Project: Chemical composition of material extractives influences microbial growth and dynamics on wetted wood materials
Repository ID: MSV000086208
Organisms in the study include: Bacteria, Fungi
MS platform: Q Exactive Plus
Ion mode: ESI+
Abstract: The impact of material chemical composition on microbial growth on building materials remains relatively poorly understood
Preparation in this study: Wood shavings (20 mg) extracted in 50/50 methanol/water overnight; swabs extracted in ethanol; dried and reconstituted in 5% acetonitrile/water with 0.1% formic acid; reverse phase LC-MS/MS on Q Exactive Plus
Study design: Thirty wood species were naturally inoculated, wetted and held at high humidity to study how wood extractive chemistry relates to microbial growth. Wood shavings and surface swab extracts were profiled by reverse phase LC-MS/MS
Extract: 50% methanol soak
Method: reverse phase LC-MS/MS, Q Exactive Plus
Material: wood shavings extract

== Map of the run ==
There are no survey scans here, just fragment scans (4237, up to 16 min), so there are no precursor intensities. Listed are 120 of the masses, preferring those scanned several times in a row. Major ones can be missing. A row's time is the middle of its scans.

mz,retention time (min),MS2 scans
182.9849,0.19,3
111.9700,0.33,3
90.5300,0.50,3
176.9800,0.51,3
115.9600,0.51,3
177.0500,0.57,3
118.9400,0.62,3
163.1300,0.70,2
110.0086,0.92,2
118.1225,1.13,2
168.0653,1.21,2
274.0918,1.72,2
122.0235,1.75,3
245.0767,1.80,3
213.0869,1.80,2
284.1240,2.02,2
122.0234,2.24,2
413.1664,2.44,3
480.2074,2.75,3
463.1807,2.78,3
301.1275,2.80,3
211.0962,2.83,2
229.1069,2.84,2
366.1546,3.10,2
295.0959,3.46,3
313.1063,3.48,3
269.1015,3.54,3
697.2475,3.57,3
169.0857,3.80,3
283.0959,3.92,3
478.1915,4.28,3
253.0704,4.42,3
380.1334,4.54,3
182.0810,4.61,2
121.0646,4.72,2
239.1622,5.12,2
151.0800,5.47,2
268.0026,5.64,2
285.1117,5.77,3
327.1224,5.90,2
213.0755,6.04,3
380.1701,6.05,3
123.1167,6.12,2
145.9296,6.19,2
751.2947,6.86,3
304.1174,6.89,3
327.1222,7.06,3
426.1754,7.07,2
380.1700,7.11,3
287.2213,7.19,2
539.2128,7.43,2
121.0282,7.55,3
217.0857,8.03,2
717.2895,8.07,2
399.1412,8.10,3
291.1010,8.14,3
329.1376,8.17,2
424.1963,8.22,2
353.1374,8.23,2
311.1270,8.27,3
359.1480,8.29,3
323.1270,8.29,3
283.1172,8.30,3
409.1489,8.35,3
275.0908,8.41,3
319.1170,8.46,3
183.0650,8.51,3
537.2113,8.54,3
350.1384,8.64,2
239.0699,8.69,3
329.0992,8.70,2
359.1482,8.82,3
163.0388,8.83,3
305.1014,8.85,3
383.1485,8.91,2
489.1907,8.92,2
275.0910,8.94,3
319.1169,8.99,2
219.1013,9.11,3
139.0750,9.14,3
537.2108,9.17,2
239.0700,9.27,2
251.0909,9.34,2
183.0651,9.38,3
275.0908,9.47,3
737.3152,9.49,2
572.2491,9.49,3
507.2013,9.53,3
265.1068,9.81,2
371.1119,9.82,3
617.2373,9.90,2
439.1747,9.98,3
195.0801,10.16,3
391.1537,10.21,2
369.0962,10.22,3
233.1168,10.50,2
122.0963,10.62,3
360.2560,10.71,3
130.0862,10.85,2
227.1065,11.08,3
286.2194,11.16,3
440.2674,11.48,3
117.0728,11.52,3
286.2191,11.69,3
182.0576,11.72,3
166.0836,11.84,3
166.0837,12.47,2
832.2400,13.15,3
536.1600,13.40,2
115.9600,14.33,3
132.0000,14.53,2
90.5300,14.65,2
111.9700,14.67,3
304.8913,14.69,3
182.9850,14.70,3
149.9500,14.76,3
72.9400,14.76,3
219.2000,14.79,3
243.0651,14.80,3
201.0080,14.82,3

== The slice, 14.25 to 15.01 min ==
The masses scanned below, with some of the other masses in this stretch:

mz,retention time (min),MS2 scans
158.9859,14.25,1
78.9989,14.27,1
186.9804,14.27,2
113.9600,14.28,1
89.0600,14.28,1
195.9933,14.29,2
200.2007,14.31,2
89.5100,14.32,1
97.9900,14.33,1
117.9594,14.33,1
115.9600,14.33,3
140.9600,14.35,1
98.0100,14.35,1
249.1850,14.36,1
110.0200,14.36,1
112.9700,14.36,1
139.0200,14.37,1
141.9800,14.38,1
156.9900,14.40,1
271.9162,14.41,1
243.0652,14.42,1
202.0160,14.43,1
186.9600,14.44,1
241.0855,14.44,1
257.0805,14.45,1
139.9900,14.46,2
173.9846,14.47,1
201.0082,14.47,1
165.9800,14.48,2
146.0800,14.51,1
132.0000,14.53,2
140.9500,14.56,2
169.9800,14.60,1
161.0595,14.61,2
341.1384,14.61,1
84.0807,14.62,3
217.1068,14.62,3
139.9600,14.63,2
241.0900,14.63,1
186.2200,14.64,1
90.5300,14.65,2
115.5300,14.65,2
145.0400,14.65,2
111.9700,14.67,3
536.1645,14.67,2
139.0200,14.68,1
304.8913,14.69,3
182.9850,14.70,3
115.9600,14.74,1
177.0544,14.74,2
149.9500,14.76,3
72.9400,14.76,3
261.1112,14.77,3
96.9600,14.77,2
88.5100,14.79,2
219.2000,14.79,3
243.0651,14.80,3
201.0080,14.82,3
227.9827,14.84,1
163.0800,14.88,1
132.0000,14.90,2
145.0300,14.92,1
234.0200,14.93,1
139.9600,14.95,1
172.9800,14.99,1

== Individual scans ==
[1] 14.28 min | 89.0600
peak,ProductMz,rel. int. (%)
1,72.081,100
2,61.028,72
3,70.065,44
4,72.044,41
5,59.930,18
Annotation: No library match. No formula scored well. Precursor loses C2H4 to 61.028. Small ions: 61.028 C2H5O2+.

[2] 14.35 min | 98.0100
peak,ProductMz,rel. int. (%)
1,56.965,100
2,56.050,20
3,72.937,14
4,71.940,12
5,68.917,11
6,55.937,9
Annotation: Likely inorganic or metal-containing ion.

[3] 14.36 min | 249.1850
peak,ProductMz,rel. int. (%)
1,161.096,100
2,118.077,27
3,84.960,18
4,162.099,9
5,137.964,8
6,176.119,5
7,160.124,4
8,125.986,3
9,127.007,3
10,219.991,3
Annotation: Composition C16H25O2+; not identified further. Possibly formed in the source.
Peak formulas, by exact mass: 161.096 = C11H13O+ (loss of C5H12O)

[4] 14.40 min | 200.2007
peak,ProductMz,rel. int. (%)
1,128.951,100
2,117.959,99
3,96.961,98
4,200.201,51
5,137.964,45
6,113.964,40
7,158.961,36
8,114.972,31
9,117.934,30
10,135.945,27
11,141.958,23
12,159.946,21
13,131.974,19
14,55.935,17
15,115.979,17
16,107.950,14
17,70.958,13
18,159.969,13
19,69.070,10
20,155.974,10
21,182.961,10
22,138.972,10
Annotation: Likely inorganic or metal-containing ion. This scan alone may not settle the call.

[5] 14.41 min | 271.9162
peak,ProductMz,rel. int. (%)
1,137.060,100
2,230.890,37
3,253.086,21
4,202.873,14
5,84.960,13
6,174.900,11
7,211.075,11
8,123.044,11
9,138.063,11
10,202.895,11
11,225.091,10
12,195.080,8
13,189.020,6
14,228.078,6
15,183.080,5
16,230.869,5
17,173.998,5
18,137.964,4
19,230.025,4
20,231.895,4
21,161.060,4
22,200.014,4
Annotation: Likely inorganic or metal-containing ion. This scan alone may not settle the call.

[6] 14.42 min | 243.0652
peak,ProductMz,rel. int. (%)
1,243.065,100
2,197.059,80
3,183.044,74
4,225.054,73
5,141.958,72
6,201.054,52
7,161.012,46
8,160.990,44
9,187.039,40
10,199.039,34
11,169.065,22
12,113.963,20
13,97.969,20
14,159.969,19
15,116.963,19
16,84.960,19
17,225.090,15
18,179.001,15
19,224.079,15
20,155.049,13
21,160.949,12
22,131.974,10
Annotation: Ion C14H11O4+, likely [M+H]+ of C14H10O4; structure open.
Chance of each structure for C14H10O4 [M+H]+: 2-acetyl-2H,3H,4H,9H-naphtho[2,3-b]furan-4,9-dione, CC(=O)C1CC2=C(O1)C(=O)c1ccccc1C2=O, p=16% | not listed, p=84%
Peak formulas, by exact mass: 155.049 = C11H7O+ (loss of C3H4O3) | 169.065 = C12H9O+ (loss of C2H2O3) | 183.044 = C12H7O2+ (loss of C2H4O2) | 187.039 = C11H7O3+ (loss of C3H4O) | 197.059 = C13H9O2+ (loss of CH2O2) | 199.039 = C12H7O3+ (loss of C2H4O) | 201.054 = C12H9O3+ (loss of C2H2O) | 225.054 = C14H9O3+ (loss of H2O) | 243.065 = precursor

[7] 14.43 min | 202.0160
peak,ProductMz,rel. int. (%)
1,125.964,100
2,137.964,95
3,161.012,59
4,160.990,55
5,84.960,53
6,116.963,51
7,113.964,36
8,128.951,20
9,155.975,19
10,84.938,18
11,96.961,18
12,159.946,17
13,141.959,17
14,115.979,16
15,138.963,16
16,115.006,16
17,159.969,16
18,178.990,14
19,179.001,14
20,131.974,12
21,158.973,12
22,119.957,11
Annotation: Likely inorganic or metal-containing ion.

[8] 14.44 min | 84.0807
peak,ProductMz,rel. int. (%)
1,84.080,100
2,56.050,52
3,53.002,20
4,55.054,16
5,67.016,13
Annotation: Composition C5H10N+; not identified further.
Chance of each structure for C5H9N [M+H]+: Pentanenitrile, CCCCC#N, p=16% | 2-ethenylazetidine, C=CC1CCN1, p=4% | 2-Methylbutyronitrile, CCC(C)C#N, p=4% | 1-methyl-1-azaspiro[2.2]pentane, CN1CC12CC2, p=4% | Tetrahydropyridine, C1=CNCCC1, p=4% | not listed, p=68%
Peak formulas, by exact mass: 55.054 = C4H7+ (loss of CH3N) | 56.050 = C3H6N+ (loss of C2H4) | 84.080 = precursor

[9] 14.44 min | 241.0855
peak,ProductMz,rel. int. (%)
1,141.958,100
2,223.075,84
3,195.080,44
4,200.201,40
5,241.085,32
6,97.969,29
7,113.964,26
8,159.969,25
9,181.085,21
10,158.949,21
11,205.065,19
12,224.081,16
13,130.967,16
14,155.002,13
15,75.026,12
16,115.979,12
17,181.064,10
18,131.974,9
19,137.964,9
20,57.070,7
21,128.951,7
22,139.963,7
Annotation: Composition C15H13O3+; not identified further. Much of the strong signal is not assigned to this ion.

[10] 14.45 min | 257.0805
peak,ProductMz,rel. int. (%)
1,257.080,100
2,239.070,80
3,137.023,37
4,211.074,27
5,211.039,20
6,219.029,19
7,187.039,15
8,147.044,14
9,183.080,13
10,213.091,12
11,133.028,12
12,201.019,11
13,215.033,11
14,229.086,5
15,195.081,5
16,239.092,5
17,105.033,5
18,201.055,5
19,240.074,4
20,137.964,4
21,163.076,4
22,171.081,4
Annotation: Composition C15H13O4+; not identified further.
Peak formulas, by exact mass: 105.033 = C7H5O+ (loss of C8H8O3) | 133.028 = C8H5O2+ (loss of C7H8O2) | 137.023 = C7H5O3+ (loss of C8H8O) | 147.044 = C9H7O2+ (loss of C6H6O2) | 171.081 = C12H11O+ (loss of C3H2O3) | 183.080 = C13H11O+ (loss of C2H2O3) | 187.039 = C11H7O3+ (loss of C4H6O) | 195.081 = C14H11O+ (loss of CH2O3) | 201.055 = C12H9O3+ (loss of C3H4O) | 211.039 = C13H7O3+ (loss of C2H6O) | 211.074 = C14H11O2+ (loss of CH2O2) | 213.091 = C14H13O2+ (loss of CO2) | 215.033 = C12H7O4+ (loss of C3H6) | 229.086 = C14H13O3+ (loss of CO) | 239.070 = C15H11O3+ (loss of H2O) | 257.080 = precursor

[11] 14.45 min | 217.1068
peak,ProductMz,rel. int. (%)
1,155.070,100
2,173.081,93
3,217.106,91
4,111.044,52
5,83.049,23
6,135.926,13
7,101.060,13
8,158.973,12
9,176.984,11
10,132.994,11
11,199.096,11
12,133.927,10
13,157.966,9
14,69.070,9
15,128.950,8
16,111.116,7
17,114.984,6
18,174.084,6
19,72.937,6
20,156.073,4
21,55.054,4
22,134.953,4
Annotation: Composition C10H17O5+; not identified further.
Peak formulas, by exact mass: 69.070 = C5H9+ (loss of C5H8O5) | 83.049 = C5H7O+ (loss of C5H10O4) | 101.060 = C5H9O2+ (loss of C5H8O3) | 111.044 = C6H7O2+ (loss of C4H10O3) | 111.116 = C8H15+ (loss of C2H2O5) | 155.070 = C8H11O3+ (loss of C2H6O2) | 173.081 = C8H13O4+ (loss of C2H4O) | 199.096 = C10H15O4+ (loss of H2O) | 217.106 = precursor

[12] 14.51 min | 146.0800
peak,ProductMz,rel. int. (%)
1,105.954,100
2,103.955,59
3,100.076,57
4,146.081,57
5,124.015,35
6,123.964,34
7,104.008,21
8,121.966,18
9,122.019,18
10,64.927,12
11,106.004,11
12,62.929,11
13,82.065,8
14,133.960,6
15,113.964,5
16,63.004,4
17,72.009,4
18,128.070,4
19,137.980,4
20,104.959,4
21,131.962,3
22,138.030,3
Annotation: Ion C6H12NO3+, likely [M+H]+ of C6H11NO3; structure open. Much of the strong signal is not assigned to this ion.

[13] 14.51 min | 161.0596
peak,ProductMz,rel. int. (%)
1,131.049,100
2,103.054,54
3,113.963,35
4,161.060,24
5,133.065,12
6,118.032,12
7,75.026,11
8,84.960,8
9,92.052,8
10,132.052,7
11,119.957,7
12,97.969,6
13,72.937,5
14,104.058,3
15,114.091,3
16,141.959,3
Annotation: Ion formula probably C10H9O2+. This spectrum alone may not be enough to confirm it.
Peak formulas, by exact mass: 103.054 = C8H7+ (loss of C2H2O2) | 131.049 = C9H7O+ (loss of CH2O) | 133.065 = C9H9O+ (loss of CO) | 161.060 = precursor

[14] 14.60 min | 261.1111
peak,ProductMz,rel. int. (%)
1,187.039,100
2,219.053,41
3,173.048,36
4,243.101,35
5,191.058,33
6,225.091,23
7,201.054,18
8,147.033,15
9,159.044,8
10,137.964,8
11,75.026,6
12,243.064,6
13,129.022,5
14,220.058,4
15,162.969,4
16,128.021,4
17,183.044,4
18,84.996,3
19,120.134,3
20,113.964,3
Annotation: Ion C15H17O4+, likely [M+H]+ of C15H16O4; structure open.
Peak formulas, by exact mass: 159.044 = C10H7O2+ (loss of C5H10O2) | 187.039 = C11H7O3+ (loss of C4H10O) | 201.054 = C12H9O3+ (loss of C3H8O) | 225.091 = C15H13O2+ (loss of 2 H2O) | 243.101 = C15H15O3+ (loss of H2O)

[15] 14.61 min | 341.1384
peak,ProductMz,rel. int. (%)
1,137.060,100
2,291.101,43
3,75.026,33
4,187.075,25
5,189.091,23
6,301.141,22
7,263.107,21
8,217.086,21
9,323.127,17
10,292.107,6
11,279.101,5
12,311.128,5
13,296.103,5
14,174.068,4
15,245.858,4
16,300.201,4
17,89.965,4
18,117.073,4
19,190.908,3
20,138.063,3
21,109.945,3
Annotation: Tentatively pinoresinol, COc1cc(C2OCC3C(c4ccc(O)c(OC)c4)OCC23)ccc1O or a related isomer (C20H22O6, [M+H-H2O]+).
Chance of each structure for C20H22O6 [M+H-H2O]+: pinoresinol, COc1cc(C2OCC3C(c4ccc(O)c(OC)c4)OCC23)ccc1O, p=19% | COc1cc(C2c3cc(O)c(OC)cc3CC3C(O)OCC23)ccc1O, p=6% | not listed, p=75%
Peak formulas, by exact mass: 137.060 = C8H9O2+ | 187.075 = C12H11O2+ (loss of C8H10O3) | 189.091 = C12H13O2+ (loss of C8H8O3) | 217.086 = C13H13O3+ (loss of C7H8O2) | 263.107 = C18H15O2+ (loss of C2H6O3) | 279.101 = C18H15O3+ (loss of C2H6O2) | 291.101 = C19H15O3+ | 311.128 = C19H19O4+ (loss of CH2O) | 323.127 = C20H19O4+ (loss of H2O)

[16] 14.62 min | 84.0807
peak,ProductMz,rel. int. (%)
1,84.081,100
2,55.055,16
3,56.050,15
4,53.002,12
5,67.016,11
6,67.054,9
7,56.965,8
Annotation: Composition C5H10N+; not identified further.
Peak formulas, by exact mass: 55.055 = C4H7+ (loss of CH3N) | 56.050 = C3H6N+ (loss of C2H4) | 67.054 = C5H7+ (loss of NH3) | 84.081 = precursor

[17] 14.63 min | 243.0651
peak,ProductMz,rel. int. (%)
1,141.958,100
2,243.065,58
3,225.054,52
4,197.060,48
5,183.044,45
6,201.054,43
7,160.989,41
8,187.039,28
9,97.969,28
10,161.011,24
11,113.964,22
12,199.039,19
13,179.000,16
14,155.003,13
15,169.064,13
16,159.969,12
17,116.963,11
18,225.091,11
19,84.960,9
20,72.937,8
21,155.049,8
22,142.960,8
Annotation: Ion C14H11O4+, likely [M+H]+ of C14H10O4; structure open.

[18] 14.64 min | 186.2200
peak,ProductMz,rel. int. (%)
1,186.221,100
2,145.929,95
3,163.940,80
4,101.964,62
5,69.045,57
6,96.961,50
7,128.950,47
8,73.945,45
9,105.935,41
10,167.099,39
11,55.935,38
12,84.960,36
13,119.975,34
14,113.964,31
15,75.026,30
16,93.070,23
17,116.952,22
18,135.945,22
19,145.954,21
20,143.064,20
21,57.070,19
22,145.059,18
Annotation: Ion formula probably C12H28N+. Much of the strong signal is not assigned to this ion.

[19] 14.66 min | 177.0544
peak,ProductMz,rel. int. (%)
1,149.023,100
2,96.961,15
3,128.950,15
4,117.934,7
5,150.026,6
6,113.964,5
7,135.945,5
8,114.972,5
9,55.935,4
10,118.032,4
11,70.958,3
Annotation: Tentatively Monoethyl phthalate, CCOC(=O)c1ccccc1C(=O)O (C10H10O4, [M+H-H2O]+).
Chance of each structure for C10H10O4 [M+H-H2O]+: Monoethyl phthalate, CCOC(=O)c1ccccc1C(=O)O, p=52% | not listed, p=48%
Peak formulas, by exact mass: 149.023 = C8H5O3+ (loss of C2H4)

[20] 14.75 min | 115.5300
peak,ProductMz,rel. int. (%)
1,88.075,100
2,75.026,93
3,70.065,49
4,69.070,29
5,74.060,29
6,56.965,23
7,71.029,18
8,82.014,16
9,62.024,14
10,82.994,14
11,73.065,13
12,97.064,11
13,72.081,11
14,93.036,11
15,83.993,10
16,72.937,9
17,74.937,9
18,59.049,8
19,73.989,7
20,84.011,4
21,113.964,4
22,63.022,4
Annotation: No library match. No formula scored well.

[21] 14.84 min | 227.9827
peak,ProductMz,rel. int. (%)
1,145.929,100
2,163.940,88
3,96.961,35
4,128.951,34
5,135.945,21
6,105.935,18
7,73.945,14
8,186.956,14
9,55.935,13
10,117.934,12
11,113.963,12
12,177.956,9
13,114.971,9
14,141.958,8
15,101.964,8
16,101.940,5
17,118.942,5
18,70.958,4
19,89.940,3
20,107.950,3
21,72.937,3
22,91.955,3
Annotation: Likely inorganic or metal-containing ion. This scan alone may not settle the call.

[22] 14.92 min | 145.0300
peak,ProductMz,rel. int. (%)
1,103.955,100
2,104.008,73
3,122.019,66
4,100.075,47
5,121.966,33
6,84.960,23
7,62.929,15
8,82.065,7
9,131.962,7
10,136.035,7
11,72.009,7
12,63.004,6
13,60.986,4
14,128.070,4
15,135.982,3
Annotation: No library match. No formula scored well. Small ions: 82.065 C5H8N+.

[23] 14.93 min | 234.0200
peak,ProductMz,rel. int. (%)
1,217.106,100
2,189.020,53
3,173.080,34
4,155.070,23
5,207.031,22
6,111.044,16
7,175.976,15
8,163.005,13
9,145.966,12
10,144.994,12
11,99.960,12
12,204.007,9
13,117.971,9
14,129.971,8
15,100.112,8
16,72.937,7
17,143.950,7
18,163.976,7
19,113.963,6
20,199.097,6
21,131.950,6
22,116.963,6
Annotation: Probably not a sample metabolite as such: iron adduct ion, FeC7H14O5+.

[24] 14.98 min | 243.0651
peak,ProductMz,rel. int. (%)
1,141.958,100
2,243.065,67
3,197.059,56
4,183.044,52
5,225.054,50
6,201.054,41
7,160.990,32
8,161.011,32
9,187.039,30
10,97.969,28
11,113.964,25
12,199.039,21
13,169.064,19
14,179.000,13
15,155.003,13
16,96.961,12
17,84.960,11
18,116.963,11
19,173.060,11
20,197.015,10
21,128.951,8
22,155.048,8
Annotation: Ion C14H11O4+, likely [M+H]+ of C14H10O4; structure open.
Chance of each structure for C14H10O4 [M+H]+: 2-acetyl-2H,3H,4H,9H-naphtho[2,3-b]furan-4,9-dione, CC(=O)C1CC2=C(O1)C(=O)c1ccccc1C2=O, p=16% | not listed, p=84%
Peak formulas, by exact mass: 155.048 = C11H7O+ (loss of C3H4O3) | 169.064 = C12H9O+ (loss of C2H2O3) | 173.060 = C11H9O2+ (loss of C3H2O2) | 183.044 = C12H7O2+ (loss of C2H4O2) | 187.039 = C11H7O3+ (loss of C3H4O) | 197.059 = C13H9O2+ (loss of CH2O2) | 199.039 = C12H7O3+ (loss of C2H4O) | 201.054 = C12H9O3+ (loss of C2H2O) | 225.054 = C14H9O3+ (loss of H2O) | 243.065 = precursor

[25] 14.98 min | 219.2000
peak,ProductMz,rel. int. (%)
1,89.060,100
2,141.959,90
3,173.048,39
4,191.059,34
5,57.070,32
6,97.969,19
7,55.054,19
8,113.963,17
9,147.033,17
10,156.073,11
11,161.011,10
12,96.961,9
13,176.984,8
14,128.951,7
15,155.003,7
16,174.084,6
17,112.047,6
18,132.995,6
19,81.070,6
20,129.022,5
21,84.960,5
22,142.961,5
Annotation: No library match. No formula scored well.

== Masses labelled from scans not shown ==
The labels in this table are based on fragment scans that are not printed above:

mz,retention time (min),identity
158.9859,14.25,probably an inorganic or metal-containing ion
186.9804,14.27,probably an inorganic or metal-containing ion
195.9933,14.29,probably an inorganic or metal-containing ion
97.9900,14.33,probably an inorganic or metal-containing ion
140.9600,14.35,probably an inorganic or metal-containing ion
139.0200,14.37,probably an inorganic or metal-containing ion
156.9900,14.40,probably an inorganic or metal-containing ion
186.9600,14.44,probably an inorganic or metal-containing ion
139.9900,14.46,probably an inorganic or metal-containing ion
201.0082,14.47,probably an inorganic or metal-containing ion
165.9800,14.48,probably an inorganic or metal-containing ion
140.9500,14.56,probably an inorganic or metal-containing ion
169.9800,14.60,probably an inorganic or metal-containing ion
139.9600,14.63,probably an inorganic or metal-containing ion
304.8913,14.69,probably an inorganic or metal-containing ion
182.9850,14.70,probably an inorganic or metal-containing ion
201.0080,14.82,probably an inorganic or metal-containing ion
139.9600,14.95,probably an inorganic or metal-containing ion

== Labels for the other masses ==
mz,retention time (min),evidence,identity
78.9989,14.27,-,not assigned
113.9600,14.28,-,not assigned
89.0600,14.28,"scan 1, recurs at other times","not assigned (perhaps background, or a peak's tail)"
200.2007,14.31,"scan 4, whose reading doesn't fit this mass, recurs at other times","not assigned (perhaps background, or a peak's tail)"
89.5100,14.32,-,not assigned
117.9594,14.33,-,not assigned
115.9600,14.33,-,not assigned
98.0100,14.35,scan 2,probably an inorganic or metal-containing ion
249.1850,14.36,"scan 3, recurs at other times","C16H25O2+ (perhaps background, or a peak's tail)"
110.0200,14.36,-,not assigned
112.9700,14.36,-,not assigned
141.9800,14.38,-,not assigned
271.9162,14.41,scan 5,probably an inorganic or metal-containing ion
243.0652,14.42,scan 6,probably C14H10O4 [M+H]+
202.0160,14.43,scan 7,probably an inorganic or metal-containing ion
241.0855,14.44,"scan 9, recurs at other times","probably C15H13O3+ (the spectrum may be mixed) (perhaps background, or a peak's tail)"
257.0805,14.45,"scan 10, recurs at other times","C15H13O4+ (perhaps background, or a peak's tail)"
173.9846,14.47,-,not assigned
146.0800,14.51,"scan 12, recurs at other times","probably C6H11NO3 [M+H]+ (the spectrum may be mixed) (perhaps background, or a peak's tail)"
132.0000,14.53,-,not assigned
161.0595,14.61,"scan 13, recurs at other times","tentatively C10H9O2+ (perhaps background, or a peak's tail)"
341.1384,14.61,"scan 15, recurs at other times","tentatively pinoresinol or an isomer, C20H22O6 [M+H-H2O]+ (perhaps background, or a peak's tail)"
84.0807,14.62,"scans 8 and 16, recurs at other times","C5H10N+ (perhaps background, or a peak's tail)"
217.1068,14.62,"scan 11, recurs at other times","C10H17O5+ (perhaps background, or a peak's tail)"
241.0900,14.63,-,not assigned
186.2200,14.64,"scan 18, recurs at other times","tentatively C12H28N+ (the spectrum may be mixed) (perhaps background, or a peak's tail)"
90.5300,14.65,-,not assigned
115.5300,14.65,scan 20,not assigned
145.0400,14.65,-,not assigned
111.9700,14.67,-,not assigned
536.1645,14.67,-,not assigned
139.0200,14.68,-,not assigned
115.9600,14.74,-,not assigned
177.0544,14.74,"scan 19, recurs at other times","tentatively Monoethyl phthalate, C10H10O4 [M+H-H2O]+, usually a lab contaminant (perhaps background, or a peak's tail)"
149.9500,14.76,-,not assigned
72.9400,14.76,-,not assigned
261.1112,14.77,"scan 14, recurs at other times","probably C15H16O4 [M+H]+ (perhaps background, or a peak's tail)"
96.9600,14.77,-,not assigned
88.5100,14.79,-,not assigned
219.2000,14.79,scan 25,not assigned
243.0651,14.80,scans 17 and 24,probably C14H10O4 [M+H]+
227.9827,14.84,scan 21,probably an inorganic or metal-containing ion
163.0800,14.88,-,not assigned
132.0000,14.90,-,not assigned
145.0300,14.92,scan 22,not assigned
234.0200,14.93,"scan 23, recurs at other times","probably an iron adduct ion (perhaps background, or a peak's tail)"
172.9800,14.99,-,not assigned